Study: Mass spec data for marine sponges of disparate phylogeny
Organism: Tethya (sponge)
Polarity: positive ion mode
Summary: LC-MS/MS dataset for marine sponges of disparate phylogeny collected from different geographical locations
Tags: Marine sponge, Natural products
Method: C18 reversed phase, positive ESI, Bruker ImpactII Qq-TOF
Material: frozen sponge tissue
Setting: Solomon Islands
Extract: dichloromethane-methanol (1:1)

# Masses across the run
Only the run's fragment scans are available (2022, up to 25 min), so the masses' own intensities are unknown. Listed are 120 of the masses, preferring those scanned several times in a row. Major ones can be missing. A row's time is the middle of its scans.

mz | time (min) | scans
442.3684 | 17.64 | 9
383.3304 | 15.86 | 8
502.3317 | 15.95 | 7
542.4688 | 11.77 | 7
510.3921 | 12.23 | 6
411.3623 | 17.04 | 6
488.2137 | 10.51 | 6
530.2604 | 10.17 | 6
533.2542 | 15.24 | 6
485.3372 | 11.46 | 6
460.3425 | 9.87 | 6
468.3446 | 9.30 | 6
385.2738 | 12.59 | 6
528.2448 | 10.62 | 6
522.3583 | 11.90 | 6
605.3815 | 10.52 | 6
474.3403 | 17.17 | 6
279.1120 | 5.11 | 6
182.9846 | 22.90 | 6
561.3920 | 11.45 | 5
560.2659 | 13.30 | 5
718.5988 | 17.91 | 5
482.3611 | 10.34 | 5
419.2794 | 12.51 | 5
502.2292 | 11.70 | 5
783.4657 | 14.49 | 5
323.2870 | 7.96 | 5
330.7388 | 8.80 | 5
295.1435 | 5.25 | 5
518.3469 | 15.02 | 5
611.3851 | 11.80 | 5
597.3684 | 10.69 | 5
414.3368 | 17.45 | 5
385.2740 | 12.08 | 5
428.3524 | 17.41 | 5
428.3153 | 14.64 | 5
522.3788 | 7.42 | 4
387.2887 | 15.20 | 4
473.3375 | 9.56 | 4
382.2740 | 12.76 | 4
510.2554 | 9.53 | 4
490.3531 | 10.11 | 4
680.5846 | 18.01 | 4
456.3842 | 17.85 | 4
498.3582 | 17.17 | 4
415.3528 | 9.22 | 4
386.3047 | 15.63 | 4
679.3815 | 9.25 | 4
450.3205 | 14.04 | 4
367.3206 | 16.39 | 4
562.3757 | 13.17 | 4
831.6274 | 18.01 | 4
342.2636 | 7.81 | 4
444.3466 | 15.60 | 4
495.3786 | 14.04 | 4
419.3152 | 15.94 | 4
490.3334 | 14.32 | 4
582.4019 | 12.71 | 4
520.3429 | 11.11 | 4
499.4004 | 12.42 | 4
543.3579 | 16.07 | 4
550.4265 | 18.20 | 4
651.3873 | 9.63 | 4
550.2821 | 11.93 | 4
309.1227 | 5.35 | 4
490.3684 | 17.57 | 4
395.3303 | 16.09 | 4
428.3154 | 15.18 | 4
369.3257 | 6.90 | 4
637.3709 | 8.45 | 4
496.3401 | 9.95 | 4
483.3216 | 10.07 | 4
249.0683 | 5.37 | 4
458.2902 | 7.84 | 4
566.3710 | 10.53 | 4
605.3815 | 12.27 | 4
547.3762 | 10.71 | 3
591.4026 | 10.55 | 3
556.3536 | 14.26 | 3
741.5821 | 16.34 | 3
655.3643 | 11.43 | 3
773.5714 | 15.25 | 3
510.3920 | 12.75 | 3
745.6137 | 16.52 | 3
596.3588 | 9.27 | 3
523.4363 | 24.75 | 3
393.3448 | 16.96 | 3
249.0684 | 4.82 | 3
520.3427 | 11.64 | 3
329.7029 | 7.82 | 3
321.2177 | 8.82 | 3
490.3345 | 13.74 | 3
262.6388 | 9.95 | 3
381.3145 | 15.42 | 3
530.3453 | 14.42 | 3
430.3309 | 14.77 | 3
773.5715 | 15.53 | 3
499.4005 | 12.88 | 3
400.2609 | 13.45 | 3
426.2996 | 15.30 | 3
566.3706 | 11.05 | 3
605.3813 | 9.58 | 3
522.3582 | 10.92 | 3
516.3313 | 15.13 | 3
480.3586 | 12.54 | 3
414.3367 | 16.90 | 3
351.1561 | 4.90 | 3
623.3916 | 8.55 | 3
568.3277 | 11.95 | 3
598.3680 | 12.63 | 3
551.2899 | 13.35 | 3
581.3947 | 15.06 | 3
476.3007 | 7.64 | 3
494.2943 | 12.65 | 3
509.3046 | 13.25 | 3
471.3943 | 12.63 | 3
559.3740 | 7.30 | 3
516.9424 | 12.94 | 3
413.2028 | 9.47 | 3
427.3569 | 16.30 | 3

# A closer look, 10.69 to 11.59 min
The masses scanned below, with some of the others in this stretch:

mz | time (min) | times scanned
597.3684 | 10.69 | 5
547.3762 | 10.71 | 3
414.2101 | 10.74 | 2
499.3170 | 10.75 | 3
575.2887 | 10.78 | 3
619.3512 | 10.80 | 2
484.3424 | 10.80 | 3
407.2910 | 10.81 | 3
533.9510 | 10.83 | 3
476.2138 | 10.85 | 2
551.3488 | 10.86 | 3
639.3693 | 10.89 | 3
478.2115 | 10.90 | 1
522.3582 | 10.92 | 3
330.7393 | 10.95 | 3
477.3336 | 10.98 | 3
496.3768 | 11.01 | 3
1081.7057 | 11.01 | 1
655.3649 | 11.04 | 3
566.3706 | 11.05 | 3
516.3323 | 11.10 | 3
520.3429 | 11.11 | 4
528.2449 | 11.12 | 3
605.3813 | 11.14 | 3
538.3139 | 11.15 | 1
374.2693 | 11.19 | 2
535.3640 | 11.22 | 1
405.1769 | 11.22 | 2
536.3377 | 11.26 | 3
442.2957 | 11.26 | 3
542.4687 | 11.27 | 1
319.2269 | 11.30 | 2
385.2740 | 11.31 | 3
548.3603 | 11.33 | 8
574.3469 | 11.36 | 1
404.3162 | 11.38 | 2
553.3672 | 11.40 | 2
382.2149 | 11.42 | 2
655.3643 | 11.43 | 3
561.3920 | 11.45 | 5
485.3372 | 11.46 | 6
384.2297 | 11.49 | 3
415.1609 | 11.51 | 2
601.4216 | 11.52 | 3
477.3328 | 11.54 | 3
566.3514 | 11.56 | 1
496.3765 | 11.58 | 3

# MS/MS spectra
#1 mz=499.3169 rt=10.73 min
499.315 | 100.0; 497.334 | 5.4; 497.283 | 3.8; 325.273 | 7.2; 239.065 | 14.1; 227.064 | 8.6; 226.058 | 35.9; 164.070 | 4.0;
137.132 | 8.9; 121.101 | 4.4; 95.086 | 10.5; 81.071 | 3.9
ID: Fragments with one fitting formula: 95.086 C7H11+, 81.071 C6H9+. Ranked ion formulas (unconfirmed): C26H47N2O5S+, score 0.09. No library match.

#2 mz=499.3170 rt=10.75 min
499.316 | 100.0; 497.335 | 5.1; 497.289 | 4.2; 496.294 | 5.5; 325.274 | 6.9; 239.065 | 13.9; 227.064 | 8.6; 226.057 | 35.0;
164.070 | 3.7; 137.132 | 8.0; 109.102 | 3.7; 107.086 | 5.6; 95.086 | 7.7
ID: Fragments with one fitting formula: 109.102 C8H13+, 107.086 C8H11+, 95.086 C7H11+. Ranked ion formulas (unconfirmed): C29H43N2O5+, score 0.21. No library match.

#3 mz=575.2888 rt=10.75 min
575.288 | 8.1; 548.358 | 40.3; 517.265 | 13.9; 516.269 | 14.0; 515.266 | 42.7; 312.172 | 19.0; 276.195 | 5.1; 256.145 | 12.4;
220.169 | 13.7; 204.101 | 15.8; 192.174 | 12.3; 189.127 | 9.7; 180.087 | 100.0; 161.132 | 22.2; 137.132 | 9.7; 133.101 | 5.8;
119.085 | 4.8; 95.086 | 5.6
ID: Neutral losses: C2H4O2 to 515.266. Fragments with one fitting formula: 95.086 C7H11+. No formula scored well. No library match.

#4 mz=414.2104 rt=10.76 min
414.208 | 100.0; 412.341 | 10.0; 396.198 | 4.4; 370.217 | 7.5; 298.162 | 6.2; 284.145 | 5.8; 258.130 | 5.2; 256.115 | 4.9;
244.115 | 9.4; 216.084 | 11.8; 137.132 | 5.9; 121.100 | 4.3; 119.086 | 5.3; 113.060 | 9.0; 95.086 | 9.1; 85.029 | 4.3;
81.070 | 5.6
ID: Tentative composition C20H32NO8+. The call may need more than this one scan. Confidence 0.55.
Assigned peaks:
414.208: C20H32NO8+ (precursor)
119.086: C9H11+
113.060: C6H9O2+
95.086: C7H11+
85.029: C4H5O2+
81.070: C6H9+

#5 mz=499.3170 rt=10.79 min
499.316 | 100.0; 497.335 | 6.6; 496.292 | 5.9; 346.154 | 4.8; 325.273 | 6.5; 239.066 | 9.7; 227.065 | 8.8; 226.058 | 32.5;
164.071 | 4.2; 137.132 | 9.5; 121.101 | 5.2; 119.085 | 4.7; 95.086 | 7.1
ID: Fragments with one fitting formula: 119.085 C9H11+, 95.086 C7H11+. Ranked ion formulas (unconfirmed): C29H43N2O5+, score 0.23. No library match.

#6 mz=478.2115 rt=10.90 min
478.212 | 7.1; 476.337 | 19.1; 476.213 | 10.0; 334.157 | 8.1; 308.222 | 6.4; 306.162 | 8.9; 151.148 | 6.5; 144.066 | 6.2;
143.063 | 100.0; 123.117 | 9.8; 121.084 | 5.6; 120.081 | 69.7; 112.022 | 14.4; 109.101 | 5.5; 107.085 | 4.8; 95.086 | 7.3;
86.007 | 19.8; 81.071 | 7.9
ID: Fragments with one fitting formula: 151.148 C11H19+, 120.081 C8H10N+, 109.101 C8H13+, 95.086 C7H11+, 81.071 C6H9+. Possible markers: 120.081 (phenylalanine immonium). No formula scored well. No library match.

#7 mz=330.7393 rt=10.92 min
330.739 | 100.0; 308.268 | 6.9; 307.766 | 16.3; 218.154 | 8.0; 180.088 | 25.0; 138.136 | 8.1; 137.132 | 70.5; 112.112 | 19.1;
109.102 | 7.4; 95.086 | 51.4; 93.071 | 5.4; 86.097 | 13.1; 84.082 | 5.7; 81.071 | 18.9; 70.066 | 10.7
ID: Fragments with one fitting formula: 112.112 C7H14N+, 109.102 C8H13+, 95.086 C7H11+, 93.071 C7H9+, 86.097 C5H12N+, 84.082 C5H10N+, 81.071 C6H9+, 70.066 C4H8N+. Possible markers: 86.097 (leucine or isoleucine immonium), 70.066 (proline immonium). No formula scored well. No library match.

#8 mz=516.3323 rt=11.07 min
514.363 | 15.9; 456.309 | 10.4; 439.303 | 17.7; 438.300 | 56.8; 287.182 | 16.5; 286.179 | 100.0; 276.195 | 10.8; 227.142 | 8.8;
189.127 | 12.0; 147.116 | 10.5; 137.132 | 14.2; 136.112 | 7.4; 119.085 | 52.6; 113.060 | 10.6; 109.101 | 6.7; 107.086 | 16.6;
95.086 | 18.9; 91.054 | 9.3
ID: Ion formula C30H46NO6+; adduct and structure open. Confidence 0.96.
Assigned peaks:
456.309: C28H42NO4+ (loss of C2H4O2)
438.300: C28H40NO3+ (loss of C2H6O3)
286.179: C18H24NO2+
276.195: C17H26NO2+
227.142: C16H19O+
189.127: C13H17O+
147.116: C11H15+
136.112: C9H14N+
119.085: C9H11+
113.060: C6H9O2+
109.101: C8H13+
107.086: C8H11+
95.086: C7H11+
91.054: C7H7+

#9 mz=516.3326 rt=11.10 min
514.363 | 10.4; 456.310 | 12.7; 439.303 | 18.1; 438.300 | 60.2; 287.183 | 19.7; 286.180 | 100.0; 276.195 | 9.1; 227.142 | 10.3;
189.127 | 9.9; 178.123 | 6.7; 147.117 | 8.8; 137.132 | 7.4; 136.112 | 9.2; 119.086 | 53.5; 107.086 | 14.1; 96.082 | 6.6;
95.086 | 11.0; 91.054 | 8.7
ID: Ion formula C30H46NO6+; adduct and structure open. Confidence 0.96.
Assigned peaks:
456.310: C28H42NO4+ (loss of C2H4O2)
438.300: C28H40NO3+ (loss of C2H6O3)
286.180: C18H24NO2+
276.195: C17H26NO2+
227.142: C16H19O+
189.127: C13H17O+
178.123: C11H16NO+
147.117: C11H15+
136.112: C9H14N+
119.086: C9H11+
107.086: C8H11+
96.082: C6H10N+
95.086: C7H11+
91.054: C7H7+

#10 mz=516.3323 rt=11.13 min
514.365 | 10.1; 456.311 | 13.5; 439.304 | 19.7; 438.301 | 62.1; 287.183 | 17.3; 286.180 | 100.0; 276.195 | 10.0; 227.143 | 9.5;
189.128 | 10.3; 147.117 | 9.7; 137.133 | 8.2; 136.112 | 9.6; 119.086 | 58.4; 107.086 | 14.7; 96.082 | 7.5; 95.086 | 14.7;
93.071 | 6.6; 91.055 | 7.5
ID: Ion formula C30H46NO6+; adduct and structure open. Confidence 0.96.
Assigned peaks:
456.311: C28H42NO4+ (loss of C2H4O2)
438.301: C28H40NO3+ (loss of C2H6O3)
286.180: C18H24NO2+
276.195: C17H26NO2+
227.143: C16H19O+
189.128: C13H17O+
147.117: C11H15+
136.112: C9H14N+
119.086: C9H11+
107.086: C8H11+
96.082: C6H10N+
95.086: C7H11+
93.071: C7H9+
91.055: C7H7+

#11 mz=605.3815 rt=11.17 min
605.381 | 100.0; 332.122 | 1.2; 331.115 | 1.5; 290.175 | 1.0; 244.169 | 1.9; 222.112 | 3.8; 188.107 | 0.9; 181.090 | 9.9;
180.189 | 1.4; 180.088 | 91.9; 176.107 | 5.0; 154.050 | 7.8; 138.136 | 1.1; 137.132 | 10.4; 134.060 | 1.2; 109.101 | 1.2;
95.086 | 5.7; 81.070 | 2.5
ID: Fragments with one fitting formula: 95.086 C7H11+. No formula scored well. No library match.

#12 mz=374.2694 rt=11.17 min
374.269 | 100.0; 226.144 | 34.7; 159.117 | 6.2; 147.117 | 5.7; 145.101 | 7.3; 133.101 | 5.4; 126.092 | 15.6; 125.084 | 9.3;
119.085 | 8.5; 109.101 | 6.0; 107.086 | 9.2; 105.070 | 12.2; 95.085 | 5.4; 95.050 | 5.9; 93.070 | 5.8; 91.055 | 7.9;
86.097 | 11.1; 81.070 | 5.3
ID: Ion C23H36NO3+, likely [M+H]+ of C23H35NO3; structure open. Confidence 0.85.
Assigned peaks:
374.269: C23H36NO3+ (precursor)
226.144: C12H20NO3+
159.117: C12H15+
147.117: C11H15+
145.101: C11H13+
126.092: C7H12NO+
119.085: C9H11+
109.101: C8H13+
107.086: C8H11+
105.070: C8H9+
95.085: C7H11+
95.050: C6H7O+
93.070: C7H9+
91.055: C7H7+
86.097: C5H12N+
81.070: C6H9+

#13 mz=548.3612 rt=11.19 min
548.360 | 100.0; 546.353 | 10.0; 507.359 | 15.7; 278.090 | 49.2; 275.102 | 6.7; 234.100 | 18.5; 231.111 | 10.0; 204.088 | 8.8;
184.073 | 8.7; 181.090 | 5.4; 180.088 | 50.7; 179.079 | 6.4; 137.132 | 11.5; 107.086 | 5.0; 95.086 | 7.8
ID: Fragments with one fitting formula: 107.086 C8H11+, 95.086 C7H11+. No formula scored well. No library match.

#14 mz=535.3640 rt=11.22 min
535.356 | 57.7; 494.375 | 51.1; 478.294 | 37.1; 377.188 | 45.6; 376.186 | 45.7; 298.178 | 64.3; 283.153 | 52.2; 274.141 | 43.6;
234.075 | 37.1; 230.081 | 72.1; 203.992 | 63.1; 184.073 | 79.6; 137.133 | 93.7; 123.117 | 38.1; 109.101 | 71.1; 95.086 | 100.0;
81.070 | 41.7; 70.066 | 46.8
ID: Fragments with one fitting formula: 109.101 C8H13+, 95.086 C7H11+, 81.070 C6H9+, 70.066 C4H8N+. Possible markers: 70.066 (proline immonium). Ranked ion formulas (unconfirmed): C32H47N4O3+, score 0.14. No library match.

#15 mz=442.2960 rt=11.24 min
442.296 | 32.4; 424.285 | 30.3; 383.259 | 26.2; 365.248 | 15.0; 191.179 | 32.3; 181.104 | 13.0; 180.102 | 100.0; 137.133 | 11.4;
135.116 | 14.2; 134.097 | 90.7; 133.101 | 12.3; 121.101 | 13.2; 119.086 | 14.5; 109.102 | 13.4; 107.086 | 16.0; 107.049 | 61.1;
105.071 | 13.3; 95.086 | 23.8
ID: Ion formula C27H40NO4+; adduct and structure open. Confidence 1.00. Class: Macrolide lactams.
Assigned peaks:
442.296: C27H40NO4+ (precursor)
424.285: C27H38NO3+ (loss of H2O)
383.259: C25H35O3+ (loss of C2H5NO)
365.248: C25H33O2+ (loss of C2H7NO2)
191.179: C14H23+
180.102: C10H14NO2+
134.097: C9H12N+
119.086: C9H11+
109.102: C8H13+
107.086: C8H11+
107.049: C7H7O+
105.071: C8H9+
95.086: C7H11+

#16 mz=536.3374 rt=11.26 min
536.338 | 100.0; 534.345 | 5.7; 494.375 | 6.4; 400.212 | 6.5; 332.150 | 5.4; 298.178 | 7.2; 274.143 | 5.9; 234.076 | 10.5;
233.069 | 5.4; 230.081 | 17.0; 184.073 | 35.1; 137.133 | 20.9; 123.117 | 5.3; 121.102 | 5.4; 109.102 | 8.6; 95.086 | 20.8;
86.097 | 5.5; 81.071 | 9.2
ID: Fragments with one fitting formula: 109.102 C8H13+, 95.086 C7H11+, 86.097 C5H12N+, 81.071 C6H9+. Ranked ion formulas (unconfirmed): C33H46NO5+, score 0.37. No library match.

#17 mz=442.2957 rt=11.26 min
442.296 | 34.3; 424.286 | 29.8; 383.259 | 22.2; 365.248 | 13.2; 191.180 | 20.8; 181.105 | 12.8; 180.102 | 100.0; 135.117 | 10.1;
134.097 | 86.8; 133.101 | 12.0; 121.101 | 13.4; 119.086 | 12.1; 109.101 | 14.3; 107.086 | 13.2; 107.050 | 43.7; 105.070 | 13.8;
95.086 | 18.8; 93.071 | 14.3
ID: Ion formula C27H40NO4+; adduct and structure open. Confidence 1.00. Class: Macrolide lactams.
Assigned peaks:
442.296: C27H40NO4+ (precursor)
424.286: C27H38NO3+ (loss of H2O)
383.259: C25H35O3+ (loss of C2H5NO)
365.248: C25H33O2+ (loss of C2H7NO2)
191.180: C14H23+
180.102: C10H14NO2+
134.097: C9H12N+
119.086: C9H11+
109.101: C8H13+
107.086: C8H11+
107.050: C7H7O+
105.070: C8H9+
95.086: C7H11+
93.071: C7H9+

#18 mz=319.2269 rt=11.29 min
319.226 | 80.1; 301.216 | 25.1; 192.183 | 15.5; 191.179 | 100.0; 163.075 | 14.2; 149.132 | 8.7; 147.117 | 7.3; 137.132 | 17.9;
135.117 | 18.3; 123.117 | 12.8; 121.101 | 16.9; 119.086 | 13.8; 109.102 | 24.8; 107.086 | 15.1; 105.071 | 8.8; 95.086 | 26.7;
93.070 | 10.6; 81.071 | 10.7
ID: Ion formula C20H31O3+; adduct and structure open. Confidence 1.00.
Assigned peaks:
319.226: C20H31O3+ (precursor)
301.216: C20H29O2+ (loss of H2O)
191.179: C14H23+
163.075: C10H11O2+
149.132: C11H17+
147.117: C11H15+
119.086: C9H11+
109.102: C8H13+
107.086: C8H11+
105.071: C8H9+
95.086: C7H11+
93.070: C7H9+
81.071: C6H9+

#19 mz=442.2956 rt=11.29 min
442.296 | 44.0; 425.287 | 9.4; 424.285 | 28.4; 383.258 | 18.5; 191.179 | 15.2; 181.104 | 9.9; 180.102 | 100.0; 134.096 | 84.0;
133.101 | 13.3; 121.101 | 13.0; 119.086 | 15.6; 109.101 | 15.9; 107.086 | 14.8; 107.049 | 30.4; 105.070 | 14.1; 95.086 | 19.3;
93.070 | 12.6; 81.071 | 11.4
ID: Ion formula C27H40NO4+; adduct and structure open. Confidence 1.00.
Assigned peaks:
442.296: C27H40NO4+ (precursor)
424.285: C27H38NO3+ (loss of H2O)
383.258: C25H35O3+ (loss of C2H5NO)
191.179: C14H23+
180.102: C10H14NO2+
134.096: C9H12N+
119.086: C9H11+
109.101: C8H13+
107.086: C8H11+
107.049: C7H7O+
105.070: C8H9+
95.086: C7H11+
93.070: C7H9+
81.071: C6H9+

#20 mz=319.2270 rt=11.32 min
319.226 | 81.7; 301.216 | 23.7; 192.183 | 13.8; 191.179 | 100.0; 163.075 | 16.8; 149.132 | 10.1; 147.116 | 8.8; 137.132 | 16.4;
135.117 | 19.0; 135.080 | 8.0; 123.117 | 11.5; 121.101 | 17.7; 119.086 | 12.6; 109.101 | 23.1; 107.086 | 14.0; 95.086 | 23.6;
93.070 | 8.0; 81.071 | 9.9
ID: Ion C20H31O3+, likely [M+H]+ of C20H30O3; structure open. Confidence 0.75.
Assigned peaks:
319.226: C20H31O3+ (precursor)
301.216: C20H29O2+ (loss of H2O)
191.179: C14H23+
163.075: C10H11O2+
149.132: C11H17+
147.116: C11H15+
135.080: C9H11O+
119.086: C9H11+
109.101: C8H13+
107.086: C8H11+
95.086: C7H11+
93.070: C7H9+
81.071: C6H9+
Chance of each structure for C20H30O3 [M+H]+:
CC1(C)CCCC2(C)C1CCC1(C)OC(C(C=O)=CC=O)CC12 (0.29)
CC1=CC(=O)OC12CC1C(C)(CCC3C(C)(C)CCCC31C)O2 (0.06)
Zerumin A, C=C1CCC2C(C)(C)CCCC2(C)C1CC=C(C=O)CC(=O)O (0.04)
Coronarin D, C=C1CCC2C(C)(C)CCCC2(C)C1CC=C1CC(O)OC1=O (0.04)
none of these (0.57)

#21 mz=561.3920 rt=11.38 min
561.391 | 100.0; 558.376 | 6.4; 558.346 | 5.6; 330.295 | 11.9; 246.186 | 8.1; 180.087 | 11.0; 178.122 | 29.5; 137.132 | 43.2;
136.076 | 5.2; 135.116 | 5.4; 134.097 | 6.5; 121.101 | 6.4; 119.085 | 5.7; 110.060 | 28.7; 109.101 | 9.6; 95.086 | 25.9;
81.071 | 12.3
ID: Fragments with one fitting formula: 134.097 C9H12N+, 119.085 C9H11+, 109.101 C8H13+, 95.086 C7H11+, 81.071 C6H9+. Ranked ion formulas (unconfirmed): C32H53N2O6+, score 0.10. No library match.

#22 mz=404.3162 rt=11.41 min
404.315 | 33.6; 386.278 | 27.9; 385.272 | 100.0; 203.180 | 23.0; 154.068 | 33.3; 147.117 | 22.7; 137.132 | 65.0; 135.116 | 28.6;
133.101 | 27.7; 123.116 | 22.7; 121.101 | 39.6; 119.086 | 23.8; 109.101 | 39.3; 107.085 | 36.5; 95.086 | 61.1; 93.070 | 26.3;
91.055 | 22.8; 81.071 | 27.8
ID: Ion formula C25H42NO3+; adduct and structure open. Confidence 1.00.
Assigned peaks:
404.315: C25H42NO3+ (precursor)
203.180: C15H23+
147.117: C11H15+
119.086: C9H11+
109.101: C8H13+
107.085: C8H11+
95.086: C7H11+
93.070: C7H9+
91.055: C7H7+
81.071: C6H9+

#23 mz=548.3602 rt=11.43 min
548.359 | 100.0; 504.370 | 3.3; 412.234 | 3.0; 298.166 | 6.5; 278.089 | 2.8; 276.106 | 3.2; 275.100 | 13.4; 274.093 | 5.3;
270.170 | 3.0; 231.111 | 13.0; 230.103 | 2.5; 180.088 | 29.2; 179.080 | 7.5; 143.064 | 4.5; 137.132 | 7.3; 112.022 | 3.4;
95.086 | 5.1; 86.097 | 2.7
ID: Neutral losses: CO2 to 504.370. Fragments with one fitting formula: 95.086 C7H11+, 86.097 C5H12N+. No formula scored well. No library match.

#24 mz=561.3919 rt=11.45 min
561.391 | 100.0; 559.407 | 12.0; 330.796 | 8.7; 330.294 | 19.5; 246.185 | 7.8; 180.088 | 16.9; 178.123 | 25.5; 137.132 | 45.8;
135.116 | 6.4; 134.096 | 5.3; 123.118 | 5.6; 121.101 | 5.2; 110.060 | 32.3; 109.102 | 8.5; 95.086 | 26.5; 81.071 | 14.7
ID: Fragments with one fitting formula: 134.096 C9H12N+, 109.102 C8H13+, 95.086 C7H11+, 81.071 C6H9+. Ranked ion formulas (unconfirmed): C32H53N2O6+, score 0.11. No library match.

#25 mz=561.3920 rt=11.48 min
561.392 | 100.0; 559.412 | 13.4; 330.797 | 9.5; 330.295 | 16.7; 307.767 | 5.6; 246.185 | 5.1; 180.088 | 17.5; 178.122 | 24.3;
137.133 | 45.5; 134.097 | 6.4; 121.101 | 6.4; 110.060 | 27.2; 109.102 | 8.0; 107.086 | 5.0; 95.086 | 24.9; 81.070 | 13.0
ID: Fragments with one fitting formula: 134.097 C9H12N+, 109.102 C8H13+, 107.086 C8H11+, 95.086 C7H11+, 81.070 C6H9+. No formula scored well. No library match.

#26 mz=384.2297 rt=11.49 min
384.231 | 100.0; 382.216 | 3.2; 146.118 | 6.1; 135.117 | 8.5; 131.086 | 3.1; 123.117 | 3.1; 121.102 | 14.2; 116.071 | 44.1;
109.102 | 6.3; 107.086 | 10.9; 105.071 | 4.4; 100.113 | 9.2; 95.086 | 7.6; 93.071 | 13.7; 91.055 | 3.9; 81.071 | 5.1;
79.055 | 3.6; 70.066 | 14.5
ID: Fragments with one fitting formula: 131.086 C10H11+, 116.071 C5H10NO2+, 109.102 C8H13+, 107.086 C8H11+, 105.071 C8H9+, 100.113 C6H14N+, 95.086 C7H11+, 93.071 C7H9+, 91.055 C7H7+, 81.071 C6H9+, 79.055 C6H7+, 70.066 C4H8N+. Possible markers: 70.066 (proline immonium). Ranked ion formulas (unconfirmed): C20H35NO4P+, score 0.22. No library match.

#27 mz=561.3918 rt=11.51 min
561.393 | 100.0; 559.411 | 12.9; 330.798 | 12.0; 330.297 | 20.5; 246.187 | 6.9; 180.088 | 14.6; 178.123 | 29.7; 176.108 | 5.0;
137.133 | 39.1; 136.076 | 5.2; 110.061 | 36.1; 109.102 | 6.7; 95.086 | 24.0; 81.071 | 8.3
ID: Fragments with one fitting formula: 136.076 C8H10NO+, 110.061 C6H8NO+, 109.102 C8H13+, 95.086 C7H11+, 81.071 C6H9+. No formula scored well. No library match.

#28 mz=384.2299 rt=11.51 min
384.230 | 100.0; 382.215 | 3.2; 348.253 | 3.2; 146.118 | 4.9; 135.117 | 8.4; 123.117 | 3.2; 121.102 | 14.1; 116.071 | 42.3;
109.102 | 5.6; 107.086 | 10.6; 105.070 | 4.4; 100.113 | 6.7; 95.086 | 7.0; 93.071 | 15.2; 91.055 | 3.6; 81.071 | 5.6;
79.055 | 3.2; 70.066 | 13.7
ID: Fragments with one fitting formula: 116.071 C5H10NO2+, 109.102 C8H13+, 107.086 C8H11+, 105.070 C8H9+, 100.113 C6H14N+, 95.086 C7H11+, 93.071 C7H9+, 91.055 C7H7+, 81.071 C6H9+, 79.055 C6H7+, 70.066 C4H8N+. Possible markers: 70.066 (proline immonium). Ranked ion formulas (unconfirmed): C20H35NO4P+, score 0.22; C19H34N3O3S+, score 0.09. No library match.

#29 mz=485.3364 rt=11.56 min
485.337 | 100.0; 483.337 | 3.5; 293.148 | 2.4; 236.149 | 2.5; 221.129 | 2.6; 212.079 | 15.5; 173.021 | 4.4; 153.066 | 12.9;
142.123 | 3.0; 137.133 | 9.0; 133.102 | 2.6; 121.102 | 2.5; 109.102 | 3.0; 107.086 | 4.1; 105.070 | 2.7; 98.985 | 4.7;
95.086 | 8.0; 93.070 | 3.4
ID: Ion C29H45N2O4+, likely [M+H]+ of C29H44N2O4; structure open. A better scan would help confirm this. Confidence 0.73.
Assigned peaks:
485.337: C29H45N2O4+ (precursor)
293.148: C15H21N2O4+
221.129: C12H17N2O2+
153.066: C7H9N2O2+
142.123: C8H16NO+
109.102: C8H13+
107.086: C8H11+
105.070: C8H9+
95.086: C7H11+
93.070: C7H9+

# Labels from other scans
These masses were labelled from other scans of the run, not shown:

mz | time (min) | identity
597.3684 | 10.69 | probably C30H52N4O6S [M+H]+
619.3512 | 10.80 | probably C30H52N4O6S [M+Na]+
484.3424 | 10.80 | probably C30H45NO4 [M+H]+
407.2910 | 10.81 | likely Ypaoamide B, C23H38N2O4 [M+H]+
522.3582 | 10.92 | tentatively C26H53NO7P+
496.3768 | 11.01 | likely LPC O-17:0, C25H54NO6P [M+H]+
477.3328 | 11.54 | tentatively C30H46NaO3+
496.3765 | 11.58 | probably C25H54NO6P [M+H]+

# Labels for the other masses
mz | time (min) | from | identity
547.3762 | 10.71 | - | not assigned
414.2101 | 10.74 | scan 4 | tentatively C20H32NO8+
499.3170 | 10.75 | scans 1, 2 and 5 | not assigned
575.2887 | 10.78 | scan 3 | not assigned
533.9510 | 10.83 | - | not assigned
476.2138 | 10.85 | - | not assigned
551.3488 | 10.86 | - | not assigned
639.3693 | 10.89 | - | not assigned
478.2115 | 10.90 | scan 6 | not assigned
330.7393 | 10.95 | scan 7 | not assigned
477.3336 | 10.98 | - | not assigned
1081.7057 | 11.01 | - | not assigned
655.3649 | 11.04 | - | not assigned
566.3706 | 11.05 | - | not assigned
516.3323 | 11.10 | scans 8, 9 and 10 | C30H46NO6+
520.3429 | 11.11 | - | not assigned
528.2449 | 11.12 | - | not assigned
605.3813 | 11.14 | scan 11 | not assigned
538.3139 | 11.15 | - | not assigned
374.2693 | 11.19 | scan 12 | probably C23H35NO3 [M+H]+
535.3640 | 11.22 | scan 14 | not assigned
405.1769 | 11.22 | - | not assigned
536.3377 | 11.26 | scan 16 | not assigned
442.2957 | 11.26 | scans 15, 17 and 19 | C27H40NO4+
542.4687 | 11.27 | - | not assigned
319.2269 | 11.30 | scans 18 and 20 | probably C20H30O3 [M+H]+
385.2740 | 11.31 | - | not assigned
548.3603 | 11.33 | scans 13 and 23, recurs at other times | not assigned (perhaps background, or a peak's tail)
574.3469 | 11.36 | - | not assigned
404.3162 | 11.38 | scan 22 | C25H42NO3+
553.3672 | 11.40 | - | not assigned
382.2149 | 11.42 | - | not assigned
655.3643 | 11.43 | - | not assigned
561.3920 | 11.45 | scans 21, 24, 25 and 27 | not assigned
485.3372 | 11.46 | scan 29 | probably C29H44N2O4 [M+H]+
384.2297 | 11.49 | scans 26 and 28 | not assigned
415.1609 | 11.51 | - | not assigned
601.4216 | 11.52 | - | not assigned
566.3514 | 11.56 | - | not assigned